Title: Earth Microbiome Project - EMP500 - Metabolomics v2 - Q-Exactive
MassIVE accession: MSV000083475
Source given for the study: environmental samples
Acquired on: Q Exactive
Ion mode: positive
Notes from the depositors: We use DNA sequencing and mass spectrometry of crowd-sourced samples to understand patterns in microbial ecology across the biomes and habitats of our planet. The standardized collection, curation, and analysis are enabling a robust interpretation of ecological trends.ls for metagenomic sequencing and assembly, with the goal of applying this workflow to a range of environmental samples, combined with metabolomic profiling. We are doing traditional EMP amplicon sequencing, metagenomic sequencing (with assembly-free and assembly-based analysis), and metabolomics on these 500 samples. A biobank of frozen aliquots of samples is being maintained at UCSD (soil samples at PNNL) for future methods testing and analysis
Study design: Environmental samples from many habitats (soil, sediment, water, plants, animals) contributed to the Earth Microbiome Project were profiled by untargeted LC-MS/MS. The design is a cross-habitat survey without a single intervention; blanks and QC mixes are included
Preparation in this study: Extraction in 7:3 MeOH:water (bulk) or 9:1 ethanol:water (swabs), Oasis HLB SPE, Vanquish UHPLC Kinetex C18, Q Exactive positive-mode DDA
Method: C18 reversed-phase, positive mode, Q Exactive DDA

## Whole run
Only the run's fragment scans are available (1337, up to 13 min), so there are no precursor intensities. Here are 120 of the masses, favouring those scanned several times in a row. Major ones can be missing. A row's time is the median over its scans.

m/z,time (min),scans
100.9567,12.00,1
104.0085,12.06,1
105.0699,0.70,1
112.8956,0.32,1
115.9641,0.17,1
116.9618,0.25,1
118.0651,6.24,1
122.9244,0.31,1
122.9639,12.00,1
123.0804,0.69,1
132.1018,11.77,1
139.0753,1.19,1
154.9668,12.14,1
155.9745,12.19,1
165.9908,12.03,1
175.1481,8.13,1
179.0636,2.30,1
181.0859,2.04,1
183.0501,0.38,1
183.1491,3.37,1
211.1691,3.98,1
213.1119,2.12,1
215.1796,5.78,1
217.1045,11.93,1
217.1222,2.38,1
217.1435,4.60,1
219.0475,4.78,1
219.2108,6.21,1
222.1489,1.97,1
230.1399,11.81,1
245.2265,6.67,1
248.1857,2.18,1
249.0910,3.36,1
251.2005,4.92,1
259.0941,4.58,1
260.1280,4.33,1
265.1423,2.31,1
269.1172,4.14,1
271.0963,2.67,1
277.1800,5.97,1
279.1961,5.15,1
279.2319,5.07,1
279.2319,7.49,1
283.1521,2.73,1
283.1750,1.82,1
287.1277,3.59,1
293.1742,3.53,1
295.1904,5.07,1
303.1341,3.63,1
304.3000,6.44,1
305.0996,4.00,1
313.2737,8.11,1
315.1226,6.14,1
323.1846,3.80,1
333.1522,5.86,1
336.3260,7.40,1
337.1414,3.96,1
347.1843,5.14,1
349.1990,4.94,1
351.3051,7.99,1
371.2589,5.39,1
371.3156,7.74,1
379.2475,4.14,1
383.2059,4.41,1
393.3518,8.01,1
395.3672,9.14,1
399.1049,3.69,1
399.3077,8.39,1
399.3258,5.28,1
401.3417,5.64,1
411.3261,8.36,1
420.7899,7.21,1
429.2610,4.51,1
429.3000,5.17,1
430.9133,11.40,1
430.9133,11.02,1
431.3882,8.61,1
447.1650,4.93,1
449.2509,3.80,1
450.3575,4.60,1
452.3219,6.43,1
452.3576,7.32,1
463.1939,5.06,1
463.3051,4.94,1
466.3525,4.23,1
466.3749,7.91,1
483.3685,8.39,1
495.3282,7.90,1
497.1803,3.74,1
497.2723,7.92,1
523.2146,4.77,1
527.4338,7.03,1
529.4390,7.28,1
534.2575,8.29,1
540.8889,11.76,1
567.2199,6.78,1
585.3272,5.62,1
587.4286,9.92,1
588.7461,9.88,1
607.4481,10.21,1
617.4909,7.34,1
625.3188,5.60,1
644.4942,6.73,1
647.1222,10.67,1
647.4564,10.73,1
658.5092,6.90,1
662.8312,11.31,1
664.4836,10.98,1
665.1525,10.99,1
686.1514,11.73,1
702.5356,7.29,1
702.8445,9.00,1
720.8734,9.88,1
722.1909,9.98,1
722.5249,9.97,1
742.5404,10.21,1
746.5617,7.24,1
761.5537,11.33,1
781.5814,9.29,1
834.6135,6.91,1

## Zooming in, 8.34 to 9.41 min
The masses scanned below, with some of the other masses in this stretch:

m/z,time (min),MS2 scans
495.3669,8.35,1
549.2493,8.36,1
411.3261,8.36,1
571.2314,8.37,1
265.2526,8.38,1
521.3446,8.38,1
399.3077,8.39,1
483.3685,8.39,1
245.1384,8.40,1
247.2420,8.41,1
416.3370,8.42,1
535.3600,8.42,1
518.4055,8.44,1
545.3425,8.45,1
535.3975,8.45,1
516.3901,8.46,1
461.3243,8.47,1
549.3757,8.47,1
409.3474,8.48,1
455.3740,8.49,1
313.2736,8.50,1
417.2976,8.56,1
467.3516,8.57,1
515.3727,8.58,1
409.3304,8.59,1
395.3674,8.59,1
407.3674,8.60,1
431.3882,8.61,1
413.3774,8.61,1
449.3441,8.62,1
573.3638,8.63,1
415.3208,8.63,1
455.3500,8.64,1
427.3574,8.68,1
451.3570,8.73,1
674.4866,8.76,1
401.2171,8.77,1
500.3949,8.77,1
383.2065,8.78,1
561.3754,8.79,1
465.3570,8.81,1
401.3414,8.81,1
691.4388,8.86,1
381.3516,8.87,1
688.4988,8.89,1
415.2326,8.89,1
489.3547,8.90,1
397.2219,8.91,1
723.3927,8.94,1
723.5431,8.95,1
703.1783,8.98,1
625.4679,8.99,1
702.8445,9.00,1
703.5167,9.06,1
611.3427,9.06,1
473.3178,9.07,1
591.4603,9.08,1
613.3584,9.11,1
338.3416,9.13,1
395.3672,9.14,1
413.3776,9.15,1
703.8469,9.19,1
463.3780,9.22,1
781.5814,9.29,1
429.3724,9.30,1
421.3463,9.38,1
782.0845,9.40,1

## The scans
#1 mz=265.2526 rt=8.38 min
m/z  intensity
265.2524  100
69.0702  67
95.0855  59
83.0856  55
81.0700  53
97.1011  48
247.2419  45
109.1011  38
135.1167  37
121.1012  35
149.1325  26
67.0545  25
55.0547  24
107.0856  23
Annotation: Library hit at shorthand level: FA 18:1 | C18H34O2 | [M+H-H2O]+. The chain is known only by its carbons and double bonds.
Fragment ions:
  265.2524: precursor
  247.2419: C18H31+ loss of H2O
  149.1325: C11H17+ loss of C7H16O
  135.1167: C10H15+ loss of C8H18O
  121.1012: C9H13+ loss of C9H20O
  109.1011: C8H13+ loss of C10H20O
  107.0856: C8H11+ loss of C10H22O
  97.1011: C7H13+ loss of C11H20O
  95.0855: C7H11+ loss of C11H22O
  83.0856: C6H11+ loss of C12H22O
  81.0700: C6H9+ loss of C12H24O
  69.0702: C5H9+ loss of C13H24O
  67.0545: C5H7+ loss of C13H26O
  55.0547: C4H7+

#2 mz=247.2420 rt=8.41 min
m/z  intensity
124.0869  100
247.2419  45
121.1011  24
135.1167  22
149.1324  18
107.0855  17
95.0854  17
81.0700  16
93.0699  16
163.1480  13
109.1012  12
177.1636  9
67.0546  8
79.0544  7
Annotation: Elutes with scan 1, and together they fit one molecule, C18H34O2, as [M+H-H2O]+ there and [M+H-2H2O]+ here. So this ion is probably C18H31+.
Possible structures (probability):
  0.16 octadeca-7,9,12-trien-6-ol, CCCCCC=CCC=CC=CC(O)CCCCC as [M+H-H2O]+
  0.08 octadeca-9,12,15-trien-8-ol, CCC=CCC=CCC=CC(O)CCCCCCC as [M+H-H2O]+
  0.06 octadeca-3,6,9,12-tetraene, CCC=CCC=CCC=CCC=CCCCCC as [M+H]+
  0.70 something else
Fragment ions:
  247.2419: precursor
  177.1636: C13H21+ loss of C5H10
  163.1480: C12H19+ loss of C6H12
  149.1324: C11H17+ loss of C7H14
  135.1167: C10H15+ loss of C8H16
  121.1011: C9H13+ loss of C9H18
  109.1012: C8H13+ loss of C10H18
  107.0855: C8H11+ loss of C10H20
  95.0854: C7H11+ loss of C11H20
  93.0699: C7H9+ loss of C11H22
  81.0700: C6H9+ loss of C12H22
  79.0544: C6H7+ loss of C12H24
  67.0546: C5H7+ loss of C13H24

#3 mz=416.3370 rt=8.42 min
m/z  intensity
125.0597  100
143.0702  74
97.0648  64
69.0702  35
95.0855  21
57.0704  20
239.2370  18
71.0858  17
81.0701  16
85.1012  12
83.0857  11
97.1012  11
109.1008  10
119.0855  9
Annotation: Ion formula C23H46NO5+; adduct and structure open. (p = 1.00).
Fragment ions:
  239.2370: C16H31O+ loss of C7H15NO4
  143.0702: C7H11O3+
  125.0597: C7H9O2+
  119.0855: C9H11+
  109.1008: C8H13+
  97.1012: C7H13+
  97.0648: C6H9O+
  95.0855: C7H11+
  85.1012: C6H13+
  83.0857: C6H11+
  81.0701: C6H9+
  71.0858: C5H11+
  69.0702: C5H9+
  57.0704: C4H9+

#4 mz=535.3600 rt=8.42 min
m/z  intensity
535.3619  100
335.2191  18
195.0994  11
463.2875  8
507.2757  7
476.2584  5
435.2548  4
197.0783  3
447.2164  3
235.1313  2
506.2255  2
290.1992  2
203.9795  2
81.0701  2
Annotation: Best ion formula, uncertain: C29H52NaO7+. A better scan would help confirm this. (p = 0.69).
Fragment ions:
  535.3619: precursor
  335.2191: C18H32NaO4+
  235.1313: C12H20NaO3+
  197.0783: C8H14NaO4+
  195.0994: C9H16NaO3+
  81.0701: C6H9+

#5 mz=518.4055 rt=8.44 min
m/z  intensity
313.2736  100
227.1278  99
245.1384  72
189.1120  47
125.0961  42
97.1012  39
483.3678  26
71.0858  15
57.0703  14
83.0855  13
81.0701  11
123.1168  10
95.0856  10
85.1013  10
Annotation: Best ion formula, uncertain: C28H56NO7+.
Fragment ions:
  483.3678: C28H51O6+ loss of H2O + NH3
  313.2736: C19H37O3+
  245.1384: C12H21O5+
  227.1278: C12H19O4+
  189.1120: C9H17O4+
  125.0961: C8H13O+
  123.1168: C9H15+
  97.1012: C7H13+
  95.0856: C7H11+
  85.1013: C6H13+
  83.0855: C6H11+
  81.0701: C6H9+
  71.0858: C5H11+
  57.0703: C4H9+

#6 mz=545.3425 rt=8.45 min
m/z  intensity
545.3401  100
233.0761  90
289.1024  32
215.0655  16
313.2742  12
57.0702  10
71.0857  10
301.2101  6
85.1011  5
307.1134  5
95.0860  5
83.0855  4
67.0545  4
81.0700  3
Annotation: Low-mass fragments fit 95.0860 C7H11+, 85.1011 C6H13+, 71.0857 C5H11+, 57.0702 C4H9+. No confident formula. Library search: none.

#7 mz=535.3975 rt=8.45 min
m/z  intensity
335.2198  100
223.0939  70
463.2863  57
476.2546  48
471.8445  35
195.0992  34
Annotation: Best ion formula, uncertain: C32H55O6+. A better scan would help confirm this.

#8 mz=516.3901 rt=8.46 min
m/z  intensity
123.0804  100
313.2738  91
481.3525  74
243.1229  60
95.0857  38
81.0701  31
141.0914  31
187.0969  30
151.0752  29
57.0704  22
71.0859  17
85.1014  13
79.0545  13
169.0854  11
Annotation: Best ion formula, uncertain: C28H54NO7+.
Fragment ions:
  481.3525: C28H49O6+ loss of H2O + NH3
  313.2738: C19H37O3+
  243.1229: C12H19O5+
  187.0969: C9H15O4+
  169.0854: C9H13O3+
  151.0752: C9H11O2+
  141.0914: C8H13O2+
  123.0804: C8H11O+
  95.0857: C7H11+
  85.1014: C6H13+
  81.0701: C6H9+
  79.0545: C6H7+
  71.0859: C5H11+
  57.0704: C4H9+

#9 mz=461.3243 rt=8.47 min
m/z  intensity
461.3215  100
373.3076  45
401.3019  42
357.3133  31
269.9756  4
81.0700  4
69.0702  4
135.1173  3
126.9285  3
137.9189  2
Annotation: Likely formula C26H46O5 ([M+Na]+, ion C26H46NaO5+). (p = 0.73).
Fragment ions:
  461.3215: precursor
  401.3019: C24H42NaO3+ loss of C2H4O2
  373.3076: C23H42NaO2+ loss of C3H4O3
  357.3133: C23H42NaO+ loss of C3H4O4
  135.1173: C10H15+
  81.0700: C6H9+
  69.0702: C5H9+

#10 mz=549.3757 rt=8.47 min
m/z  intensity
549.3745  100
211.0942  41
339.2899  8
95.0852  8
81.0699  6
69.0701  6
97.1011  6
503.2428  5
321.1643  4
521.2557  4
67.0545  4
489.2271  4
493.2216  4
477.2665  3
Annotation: Best ion formula, uncertain: C30H54NaO7+.
Fragment ions:
  549.3745: precursor
  339.2899: C21H39O3+
  211.0942: C9H16NaO4+
  97.1011: C7H13+
  95.0852: C7H11+
  81.0699: C6H9+
  69.0701: C5H9+
  67.0545: C5H7+

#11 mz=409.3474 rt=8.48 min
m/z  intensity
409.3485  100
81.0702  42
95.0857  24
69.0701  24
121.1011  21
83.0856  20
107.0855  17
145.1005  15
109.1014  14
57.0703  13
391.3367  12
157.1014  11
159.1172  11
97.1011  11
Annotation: Ion formula C29H45O+; adduct and structure open. (p = 1.00).
Fragment ions:
  409.3485: precursor
  391.3367: C29H43+ loss of H2O
  159.1172: C12H15+
  157.1014: C12H13+
  145.1005: C11H13+
  121.1011: C9H13+
  109.1014: C8H13+
  107.0855: C8H11+
  97.1011: C7H13+
  95.0857: C7H11+
  83.0856: C6H11+
  81.0702: C6H9+
  69.0701: C5H9+
  57.0703: C4H9+

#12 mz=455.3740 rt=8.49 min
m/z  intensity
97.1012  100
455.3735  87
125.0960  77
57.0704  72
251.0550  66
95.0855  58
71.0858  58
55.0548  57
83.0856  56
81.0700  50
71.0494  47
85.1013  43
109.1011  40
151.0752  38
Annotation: Best ion formula, uncertain: C27H51O5+. (p = 0.88).
Fragment ions:
  455.3735: precursor
  151.0752: C9H11O2+
  125.0960: C8H13O+
  109.1011: C8H13+
  97.1012: C7H13+
  95.0855: C7H11+
  85.1013: C6H13+
  83.0856: C6H11+
  81.0700: C6H9+
  71.0858: C5H11+
  71.0494: C4H7O+
  57.0704: C4H9+
  55.0548: C4H7+

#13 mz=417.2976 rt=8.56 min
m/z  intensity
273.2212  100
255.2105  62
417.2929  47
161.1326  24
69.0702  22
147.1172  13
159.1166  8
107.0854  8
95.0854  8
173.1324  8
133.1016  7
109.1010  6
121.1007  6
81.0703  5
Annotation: Likely formula C24H42O4 ([M+Na]+, ion C24H42NaO4+). A better scan would help confirm this. (p = 0.88).
Possible structures for C24H42O4 [M+Na]+ (probability):
  0.29 8-hexanoyloxyoctadeca-9,12-dienoic acid, CCCCCC=CCC=CC(CCCCCCC(=O)O)OC(=O)CCCCC
  0.71 something else
Fragment ions:
  417.2929: precursor
  273.2212: C19H29O+
  173.1324: C13H17+
  161.1326: C12H17+
  159.1166: C12H15+
  147.1172: C11H15+
  133.1016: C10H13+
  121.1007: C9H13+
  109.1010: C8H13+
  107.0854: C8H11+
  95.0854: C7H11+
  81.0703: C6H9+
  69.0702: C5H9+

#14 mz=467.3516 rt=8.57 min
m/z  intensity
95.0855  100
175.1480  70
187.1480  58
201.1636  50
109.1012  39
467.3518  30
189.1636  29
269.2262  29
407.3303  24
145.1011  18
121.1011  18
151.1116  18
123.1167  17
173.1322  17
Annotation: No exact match. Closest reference: methyl betulonate, C=C(C)C1CCC2(C(=O)OC)CCC3(C)C(CCC4C5(C)CCC(=O)C(C)(C)C5CCC43C)C12 ([M+H-H2O]+ 451.3571), shifted by +15.9949 (+O). (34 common, 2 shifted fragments) That gives C31H47O3+. Likely change: an extra oxygen (hydroxylated or oxidized form). The link is tentative.
Fragment ions:
  467.3518: precursor
  407.3303: C29H43O+ loss of C2H4O2
  201.1636: C15H21+
  189.1636: C14H21+
  187.1480: C14H19+
  175.1480: C13H19+
  173.1322: C13H17+
  151.1116: C10H15O+
  145.1011: C11H13+
  123.1167: C9H15+
  121.1011: C9H13+
  109.1012: C8H13+
  95.0855: C7H11+

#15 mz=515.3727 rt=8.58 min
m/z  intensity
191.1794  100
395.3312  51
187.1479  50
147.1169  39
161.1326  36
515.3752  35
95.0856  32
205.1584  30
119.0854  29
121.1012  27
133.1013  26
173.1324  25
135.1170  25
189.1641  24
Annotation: Ion formula C32H51O5+; adduct and structure open. (p = 1.00).
Fragment ions:
  515.3752: precursor
  395.3312: C28H43O+ loss of C4H8O4
  205.1584: C14H21O+
  191.1794: C14H23+
  189.1641: C14H21+
  187.1479: C14H19+
  173.1324: C13H17+
  161.1326: C12H17+
  147.1169: C11H15+
  135.1170: C10H15+
  133.1013: C10H13+
  121.1012: C9H13+
  119.0854: C9H11+
  95.0856: C7H11+

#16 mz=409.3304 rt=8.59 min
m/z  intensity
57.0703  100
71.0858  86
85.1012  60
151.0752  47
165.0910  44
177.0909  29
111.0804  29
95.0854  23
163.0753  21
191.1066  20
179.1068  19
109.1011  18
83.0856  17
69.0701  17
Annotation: Ion formula C25H45O4+; adduct and structure open. A better scan would help confirm this. (p = 0.95).
Fragment ions:
  191.1066: C12H15O2+
  179.1068: C11H15O2+
  177.0909: C11H13O2+
  165.0910: C10H13O2+
  163.0753: C10H11O2+
  151.0752: C9H11O2+
  111.0804: C7H11O+
  109.1011: C8H13+
  95.0854: C7H11+
  85.1012: C6H13+
  83.0856: C6H11+
  71.0858: C5H11+
  69.0701: C5H9+
  57.0703: C4H9+

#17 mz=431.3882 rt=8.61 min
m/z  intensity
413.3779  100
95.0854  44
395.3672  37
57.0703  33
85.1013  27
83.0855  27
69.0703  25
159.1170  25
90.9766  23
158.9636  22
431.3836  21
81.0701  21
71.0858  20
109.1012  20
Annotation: Likely formula C29H50O2 ([M+H]+, ion C29H51O2+). (p = 0.92).
Possible structures for C29H50O2 [M+H]+ (probability):
  0.19 Stigmast-4-ene-3,6-diol, CCC(CCC(C)C1CCC2C3CC(O)C4=CC(O)CCC4(C)C3CCC12C)C(C)C
  0.04 CCC(CCC(C)C1CCC2C3CC4OC45CC(O)CCC5(C)C3CCC12C)C(C)C
  0.04 24-Ethylcholest-14-ene-3,16-diol, CCC(CCC(C)C1C(O)C=C2C3CCC4CC(O)CCC4(C)C3CCC21C)C(C)C
  0.73 something else
Fragment ions:
  431.3836: precursor
  413.3779: C29H49O+ loss of H2O
  395.3672: C29H47+ loss of 2 H2O
  159.1170: C12H15+
  109.1012: C8H13+
  95.0854: C7H11+
  85.1013: C6H13+
  83.0855: C6H11+
  81.0701: C6H9+
  71.0858: C5H11+
  69.0703: C5H9+
  57.0703: C4H9+

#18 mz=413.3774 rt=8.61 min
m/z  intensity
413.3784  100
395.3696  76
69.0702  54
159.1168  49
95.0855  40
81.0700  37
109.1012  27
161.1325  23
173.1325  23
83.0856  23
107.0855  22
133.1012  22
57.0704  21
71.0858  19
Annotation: Elutes with scan 17, and the two masses fit one molecule, C29H50O2, as [M+H]+ there and [M+H-H2O]+ here. The ion is then C29H49O+.
Fragment ions:
  413.3784: precursor
  173.1325: C13H17+
  161.1325: C12H17+
  159.1168: C12H15+
  133.1012: C10H13+
  109.1012: C8H13+
  107.0855: C8H11+
  95.0855: C7H11+
  83.0856: C6H11+
  81.0700: C6H9+
  71.0858: C5H11+
  69.0702: C5H9+
  57.0704: C4H9+

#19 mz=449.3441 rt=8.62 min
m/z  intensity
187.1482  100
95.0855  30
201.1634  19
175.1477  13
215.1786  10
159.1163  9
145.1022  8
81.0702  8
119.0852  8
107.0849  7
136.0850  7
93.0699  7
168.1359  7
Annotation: Low-mass fragments fit 159.1163 C12H15+, 119.0852 C9H11+, 95.0855 C7H11+, 93.0699 C7H9+, 81.0702 C6H9+. No confident formula. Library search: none.

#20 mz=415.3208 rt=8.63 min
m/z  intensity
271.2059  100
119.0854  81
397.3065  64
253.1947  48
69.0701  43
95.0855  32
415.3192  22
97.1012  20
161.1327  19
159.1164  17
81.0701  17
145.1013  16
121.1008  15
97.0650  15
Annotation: Likely formula C27H42O3 ([M+H]+, ion C27H43O3+). (p = 0.78).
Possible structures for C27H42O3 [M+H]+ (probability):
  0.14 Smilagenone, CC1CCC2(OC1)OC1CC3C4CCC5CC(=O)CCC5(C)C4CCC3(C)C1C2C
  0.06 CC1CCC2(OC1)OC1C(=O)C3C4CCC5CCCCC5(C)C4CCC3(C)C1C2C
  0.04 CC1CCC2(OC1)OC1CC3C4CC(O)C5CC=CCC5(C)C4CCC3(C)C1C2C
  0.04 CC1CCC2(OC1)OC1CC3C4CCC5CCCCC5(C)C4C(=O)CC3(C)C1C2C
  0.72 something else
Fragment ions:
  415.3192: precursor
  271.2059: C19H27O+ loss of C8H16O2
  253.1947: C19H25+ loss of C8H18O3
  161.1327: C12H17+
  159.1164: C12H15+
  145.1013: C11H13+
  121.1008: C9H13+
  119.0854: C9H11+
  97.1012: C7H13+
  97.0650: C6H9O+
  95.0855: C7H11+
  81.0701: C6H9+
  69.0701: C5H9+

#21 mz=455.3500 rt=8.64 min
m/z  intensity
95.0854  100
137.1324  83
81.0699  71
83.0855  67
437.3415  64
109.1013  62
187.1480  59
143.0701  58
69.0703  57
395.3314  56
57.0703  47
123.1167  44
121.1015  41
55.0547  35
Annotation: Low-mass fragments fit 143.0701 C7H11O3+, 137.1324 C10H17+, 123.1167 C9H15+, 121.1015 C9H13+, 109.1013 C8H13+, 95.0854 C7H11+, 83.0855 C6H11+, 81.0699 C6H9+, 69.0703 C5H9+, 57.0703 C4H9+, 55.0547 C4H7+. Candidate ion formulas, none certain: C28H48NaO3+, score 0.18. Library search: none. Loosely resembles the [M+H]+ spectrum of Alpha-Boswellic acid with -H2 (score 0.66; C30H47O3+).

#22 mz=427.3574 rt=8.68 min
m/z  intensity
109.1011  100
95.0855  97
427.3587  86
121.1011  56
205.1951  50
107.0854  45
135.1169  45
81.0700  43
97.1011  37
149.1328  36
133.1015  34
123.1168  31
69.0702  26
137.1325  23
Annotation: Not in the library, but it fragments like 17(21)-Hopen-6-one (CC(C)C1=C2CCC3(C)C(CCC4C5(C)CCCC(C)(C)C5C(=O)CC43C)C2(C)CC1) offset by +1.9793 = +O -CH2. (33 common, 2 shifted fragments) Formula C29H46O2, [M+H]+. The formula is firmer than the structure.
Fragment ions:
  427.3587: precursor
  205.1951: C15H25+
  149.1328: C11H17+
  137.1325: C10H17+
  135.1169: C10H15+
  133.1015: C10H13+
  123.1168: C9H15+
  121.1011: C9H13+
  109.1011: C8H13+
  107.0854: C8H11+
  97.1011: C7H13+
  95.0855: C7H11+
  81.0700: C6H9+
  69.0702: C5H9+

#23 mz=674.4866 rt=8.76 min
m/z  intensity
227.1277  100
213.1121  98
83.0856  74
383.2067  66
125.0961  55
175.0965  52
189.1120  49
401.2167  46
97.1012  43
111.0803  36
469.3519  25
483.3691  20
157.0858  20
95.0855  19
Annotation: Best ion formula, uncertain: C36H68NO10+.
Fragment ions:
  483.3691: C28H51O6+ loss of C8H17NO4
  469.3519: C27H49O6+
  401.2167: C20H33O8+
  227.1277: C12H19O4+
  213.1121: C11H17O4+
  189.1120: C9H17O4+
  175.0965: C8H15O4+
  157.0858: C8H13O3+
  125.0961: C8H13O+
  111.0803: C7H11O+
  97.1012: C7H13+
  95.0855: C7H11+
  83.0856: C6H11+

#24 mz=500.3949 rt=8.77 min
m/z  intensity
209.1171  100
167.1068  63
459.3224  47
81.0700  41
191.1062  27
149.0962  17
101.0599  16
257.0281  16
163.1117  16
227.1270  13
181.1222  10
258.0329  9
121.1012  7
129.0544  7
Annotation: Likely formula C28H50O6 ([M+NH4]+, ion C28H54NO6+). (p = 0.89).
Fragment ions:
  227.1270: C12H19O4+
  209.1171: C12H17O3+
  191.1062: C12H15O2+
  181.1222: C11H17O2+
  167.1068: C10H15O2+
  163.1117: C11H15O+
  149.0962: C10H13O+
  129.0544: C6H9O3+
  121.1012: C9H13+
  101.0599: C5H9O2+
  81.0700: C6H9+

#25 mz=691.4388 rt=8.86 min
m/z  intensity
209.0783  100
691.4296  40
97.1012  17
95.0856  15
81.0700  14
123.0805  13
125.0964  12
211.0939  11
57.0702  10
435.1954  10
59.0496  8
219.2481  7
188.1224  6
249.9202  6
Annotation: Likely formula C37H64O10 ([M+Na]+, ion C37H64NaO10+). This ion alone may not settle the call. (p = 0.80).
Fragment ions:
  211.0939: C9H16NaO4+
  209.0783: C9H14NaO4+
  125.0964: C8H13O+
  123.0805: C8H11O+
  97.1012: C7H13+
  95.0856: C7H11+
  81.0700: C6H9+
  59.0496: C3H7O+
  57.0702: C4H9+

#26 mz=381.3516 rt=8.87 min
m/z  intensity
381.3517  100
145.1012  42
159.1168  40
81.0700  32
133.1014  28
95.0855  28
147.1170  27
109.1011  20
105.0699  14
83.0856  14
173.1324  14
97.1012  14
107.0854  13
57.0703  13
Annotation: Ion formula C28H45+; adduct and structure open. (p = 0.97).
Fragment ions:
  381.3517: precursor
  173.1324: C13H17+
  159.1168: C12H15+
  147.1170: C11H15+
  145.1012: C11H13+
  133.1014: C10H13+
  109.1011: C8H13+
  107.0854: C8H11+
  105.0699: C8H9+
  97.1012: C7H13+
  95.0855: C7H11+
  83.0856: C6H11+
  81.0700: C6H9+
  57.0703: C4H9+

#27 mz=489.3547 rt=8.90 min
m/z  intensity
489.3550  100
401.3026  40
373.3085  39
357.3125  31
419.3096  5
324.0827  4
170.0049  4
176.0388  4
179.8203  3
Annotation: Best ion formula, uncertain: C28H50NaO5+. A better scan would help confirm this. (p = 0.81).
Fragment ions:
  489.3550: precursor
  401.3026: C24H42NaO3+ loss of C4H8O2
  373.3085: C23H42NaO2+ loss of C5H8O3
  357.3125: C23H42NaO+ loss of C5H8O4

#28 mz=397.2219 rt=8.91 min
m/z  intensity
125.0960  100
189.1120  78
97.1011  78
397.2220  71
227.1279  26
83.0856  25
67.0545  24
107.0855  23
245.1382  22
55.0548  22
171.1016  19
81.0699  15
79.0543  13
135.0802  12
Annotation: Ion formula C21H33O7+; adduct and structure open. This ion alone may not settle the call. (p = 0.91).
Fragment ions:
  397.2220: precursor
  245.1382: C12H21O5+ loss of C9H12O2
  227.1279: C12H19O4+ loss of C9H14O3
  189.1120: C9H17O4+
  171.1016: C9H15O3+
  135.0802: C9H11O+
  125.0960: C8H13O+
  107.0855: C8H11+
  97.1011: C7H13+
  83.0856: C6H11+
  81.0699: C6H9+
  79.0543: C6H7+
  67.0545: C5H7+
  55.0548: C4H7+

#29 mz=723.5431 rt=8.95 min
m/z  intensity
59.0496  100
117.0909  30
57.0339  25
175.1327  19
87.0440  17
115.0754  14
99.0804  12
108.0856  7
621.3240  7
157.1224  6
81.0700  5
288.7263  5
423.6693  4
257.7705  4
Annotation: Low-mass fragments fit 157.1224 C9H17O2+, 117.0909 C6H13O2+, 115.0754 C6H11O2+, 99.0804 C6H11O+, 87.0440 C4H7O2+, 81.0700 C6H9+, 59.0496 C3H7O+, 57.0339 C3H5O+. Candidate ion formulas, none certain: C41H76N2O6P+, score 0.46. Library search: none.

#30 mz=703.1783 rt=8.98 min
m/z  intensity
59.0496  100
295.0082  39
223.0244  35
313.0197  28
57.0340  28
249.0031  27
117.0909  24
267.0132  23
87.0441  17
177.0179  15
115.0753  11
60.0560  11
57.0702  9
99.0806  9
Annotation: Low-mass fragments fit 117.0909 C6H13O2+, 115.0753 C6H11O2+, 99.0806 C6H11O+, 87.0441 C4H7O2+, 59.0496 C3H7O+, 57.0702 C4H9+, 57.0340 C3H5O+. Candidate ion formulas, none certain: C23H35N4O21+, score 0.09. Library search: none.

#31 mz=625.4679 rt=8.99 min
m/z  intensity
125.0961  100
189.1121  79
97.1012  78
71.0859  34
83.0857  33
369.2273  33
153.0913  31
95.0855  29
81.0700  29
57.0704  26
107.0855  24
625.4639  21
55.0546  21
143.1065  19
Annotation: Best ion formula, uncertain: C36H65O8+. This ion alone may not settle the call. (p = 0.80).
Fragment ions:
  625.4639: precursor
  369.2273: C20H33O6+
  189.1121: C9H17O4+
  153.0913: C9H13O2+
  143.1065: C8H15O2+
  125.0961: C8H13O+
  107.0855: C8H11+
  97.1012: C7H13+
  95.0855: C7H11+
  83.0857: C6H11+
  81.0700: C6H9+
  71.0859: C5H11+
  57.0704: C4H9+
  55.0546: C4H7+

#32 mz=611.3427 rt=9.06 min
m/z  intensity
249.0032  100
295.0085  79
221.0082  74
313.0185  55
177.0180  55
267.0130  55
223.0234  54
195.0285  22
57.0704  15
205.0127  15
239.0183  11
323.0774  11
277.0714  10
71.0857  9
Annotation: Candidate ion formulas, none certain: C32H51O11+, score 0.86. If right, neutral C32H50O11, [M+H]+. If C32H51O11+: assigned product ions: 313.0185 C12H9O10+, 295.0085 C12H7O9+, 277.0714 C14H13O6+, 267.0130 C11H7O8+, 239.0183 C10H7O7+, 223.0234 C10H7O6+, 195.0285 C9H7O5+, 177.0180 C9H5O4+, 71.0857 C5H11+, 57.0704 C4H9+. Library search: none.

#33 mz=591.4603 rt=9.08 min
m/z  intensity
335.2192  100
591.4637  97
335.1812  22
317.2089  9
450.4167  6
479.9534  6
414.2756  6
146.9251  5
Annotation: Best ion formula, uncertain: C36H63O6+. This ion alone may not settle the call.

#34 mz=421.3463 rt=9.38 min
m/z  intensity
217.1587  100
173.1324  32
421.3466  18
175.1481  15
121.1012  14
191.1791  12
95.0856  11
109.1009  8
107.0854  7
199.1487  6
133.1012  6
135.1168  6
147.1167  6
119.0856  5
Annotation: Ion formula C30H45O+; adduct and structure open. (p = 0.99).
Fragment ions:
  421.3466: precursor
  217.1587: C15H21O+
  199.1487: C15H19+
  191.1791: C14H23+
  175.1481: C13H19+
  173.1324: C13H17+
  147.1167: C11H15+
  135.1168: C10H15+
  133.1012: C10H13+
  121.1012: C9H13+
  119.0856: C9H11+
  109.1009: C8H13+
  107.0854: C8H11+
  95.0856: C7H11+

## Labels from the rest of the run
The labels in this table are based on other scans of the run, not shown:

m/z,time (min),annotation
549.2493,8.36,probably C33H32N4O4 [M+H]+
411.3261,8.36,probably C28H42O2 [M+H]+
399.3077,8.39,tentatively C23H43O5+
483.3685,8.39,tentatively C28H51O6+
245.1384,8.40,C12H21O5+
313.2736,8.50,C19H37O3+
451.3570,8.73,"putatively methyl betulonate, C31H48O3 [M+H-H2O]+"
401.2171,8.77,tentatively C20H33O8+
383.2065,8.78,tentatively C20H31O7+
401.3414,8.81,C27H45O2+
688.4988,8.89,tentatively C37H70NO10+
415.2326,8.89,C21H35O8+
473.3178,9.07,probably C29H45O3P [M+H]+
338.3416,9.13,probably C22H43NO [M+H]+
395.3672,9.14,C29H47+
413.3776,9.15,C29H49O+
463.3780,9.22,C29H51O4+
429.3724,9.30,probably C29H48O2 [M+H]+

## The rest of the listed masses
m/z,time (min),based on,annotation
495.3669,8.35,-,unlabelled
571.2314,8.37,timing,probably [M+Na]+ of the molecule that gives 549.2493 (C33H32N4O4)
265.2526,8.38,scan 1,"putatively FA 18:1, C18H34O2 [M+H-H2O]+"
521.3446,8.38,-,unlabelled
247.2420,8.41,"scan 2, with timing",probably [M+H-2H2O]+ of the molecule that gives 265.2526 (putatively FA 18:1)
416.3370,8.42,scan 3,C23H46NO5+
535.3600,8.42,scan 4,tentatively C29H52NaO7+
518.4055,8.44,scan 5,tentatively C28H56NO7+
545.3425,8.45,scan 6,unlabelled
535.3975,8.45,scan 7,tentatively C32H55O6+
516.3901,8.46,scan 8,tentatively C28H54NO7+
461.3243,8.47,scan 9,probably C26H46O5 [M+Na]+
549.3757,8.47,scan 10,tentatively C30H54NaO7+
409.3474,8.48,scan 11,C29H45O+
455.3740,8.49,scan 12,tentatively C27H51O5+
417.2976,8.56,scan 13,probably C24H42O4 [M+Na]+
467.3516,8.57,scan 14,C31H47O3+
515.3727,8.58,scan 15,C32H51O5+
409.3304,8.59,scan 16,probably C25H45O4+
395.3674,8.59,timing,probably [M+H-2H2O]+ of the molecule that gives 431.3882 (C29H50O2)
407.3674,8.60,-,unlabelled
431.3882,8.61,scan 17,probably C29H50O2 [M+H]+
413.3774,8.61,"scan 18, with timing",probably [M+H-H2O]+ of the molecule that gives 431.3882 (C29H50O2)
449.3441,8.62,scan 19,unlabelled
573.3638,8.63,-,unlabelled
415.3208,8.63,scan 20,probably C27H42O3 [M+H]+
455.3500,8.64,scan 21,unlabelled
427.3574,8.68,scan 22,probably C29H46O2 [M+H]+
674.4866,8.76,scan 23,tentatively C36H68NO10+
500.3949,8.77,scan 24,probably C28H50O6 [M+NH4]+
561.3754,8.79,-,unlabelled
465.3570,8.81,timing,probably [M+H-H2O]+ of the molecule that gives 500.3949 (C28H50O6)
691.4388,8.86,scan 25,probably C37H64O10 [M+Na]+
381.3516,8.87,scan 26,C28H45+
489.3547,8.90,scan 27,tentatively C28H50NaO5+
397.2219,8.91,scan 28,probably C21H33O7+
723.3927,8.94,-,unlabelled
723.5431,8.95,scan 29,unlabelled
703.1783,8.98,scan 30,unlabelled
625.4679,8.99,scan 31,tentatively C36H65O8+
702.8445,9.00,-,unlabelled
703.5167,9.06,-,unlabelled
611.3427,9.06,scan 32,unlabelled
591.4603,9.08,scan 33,tentatively C36H63O6+
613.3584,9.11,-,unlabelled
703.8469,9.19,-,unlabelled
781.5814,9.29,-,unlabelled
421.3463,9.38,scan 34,C30H45O+
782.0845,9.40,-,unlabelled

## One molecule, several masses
- At 8.36 min, 2 masses probably come from one molecule, C33H32N4O4: 549.2493 [M+H]+ and 571.2314 [M+Na]+.
- At 8.38 min, 2 masses probably come from one molecule, putatively FA 18:1 (C18H34O2): 265.2526 [M+H-H2O]+ and 247.2420 [M+H-2H2O]+.
- At 8.61 min, 3 masses probably come from one molecule, C29H50O2: 431.3882 [M+H]+, 413.3774 [M+H-H2O]+ and 395.3674 [M+H-2H2O]+.
- At 8.77 min, 2 masses probably come from one molecule, C28H50O6: 500.3949 [M+NH4]+ and 465.3570 [M+H-H2O]+.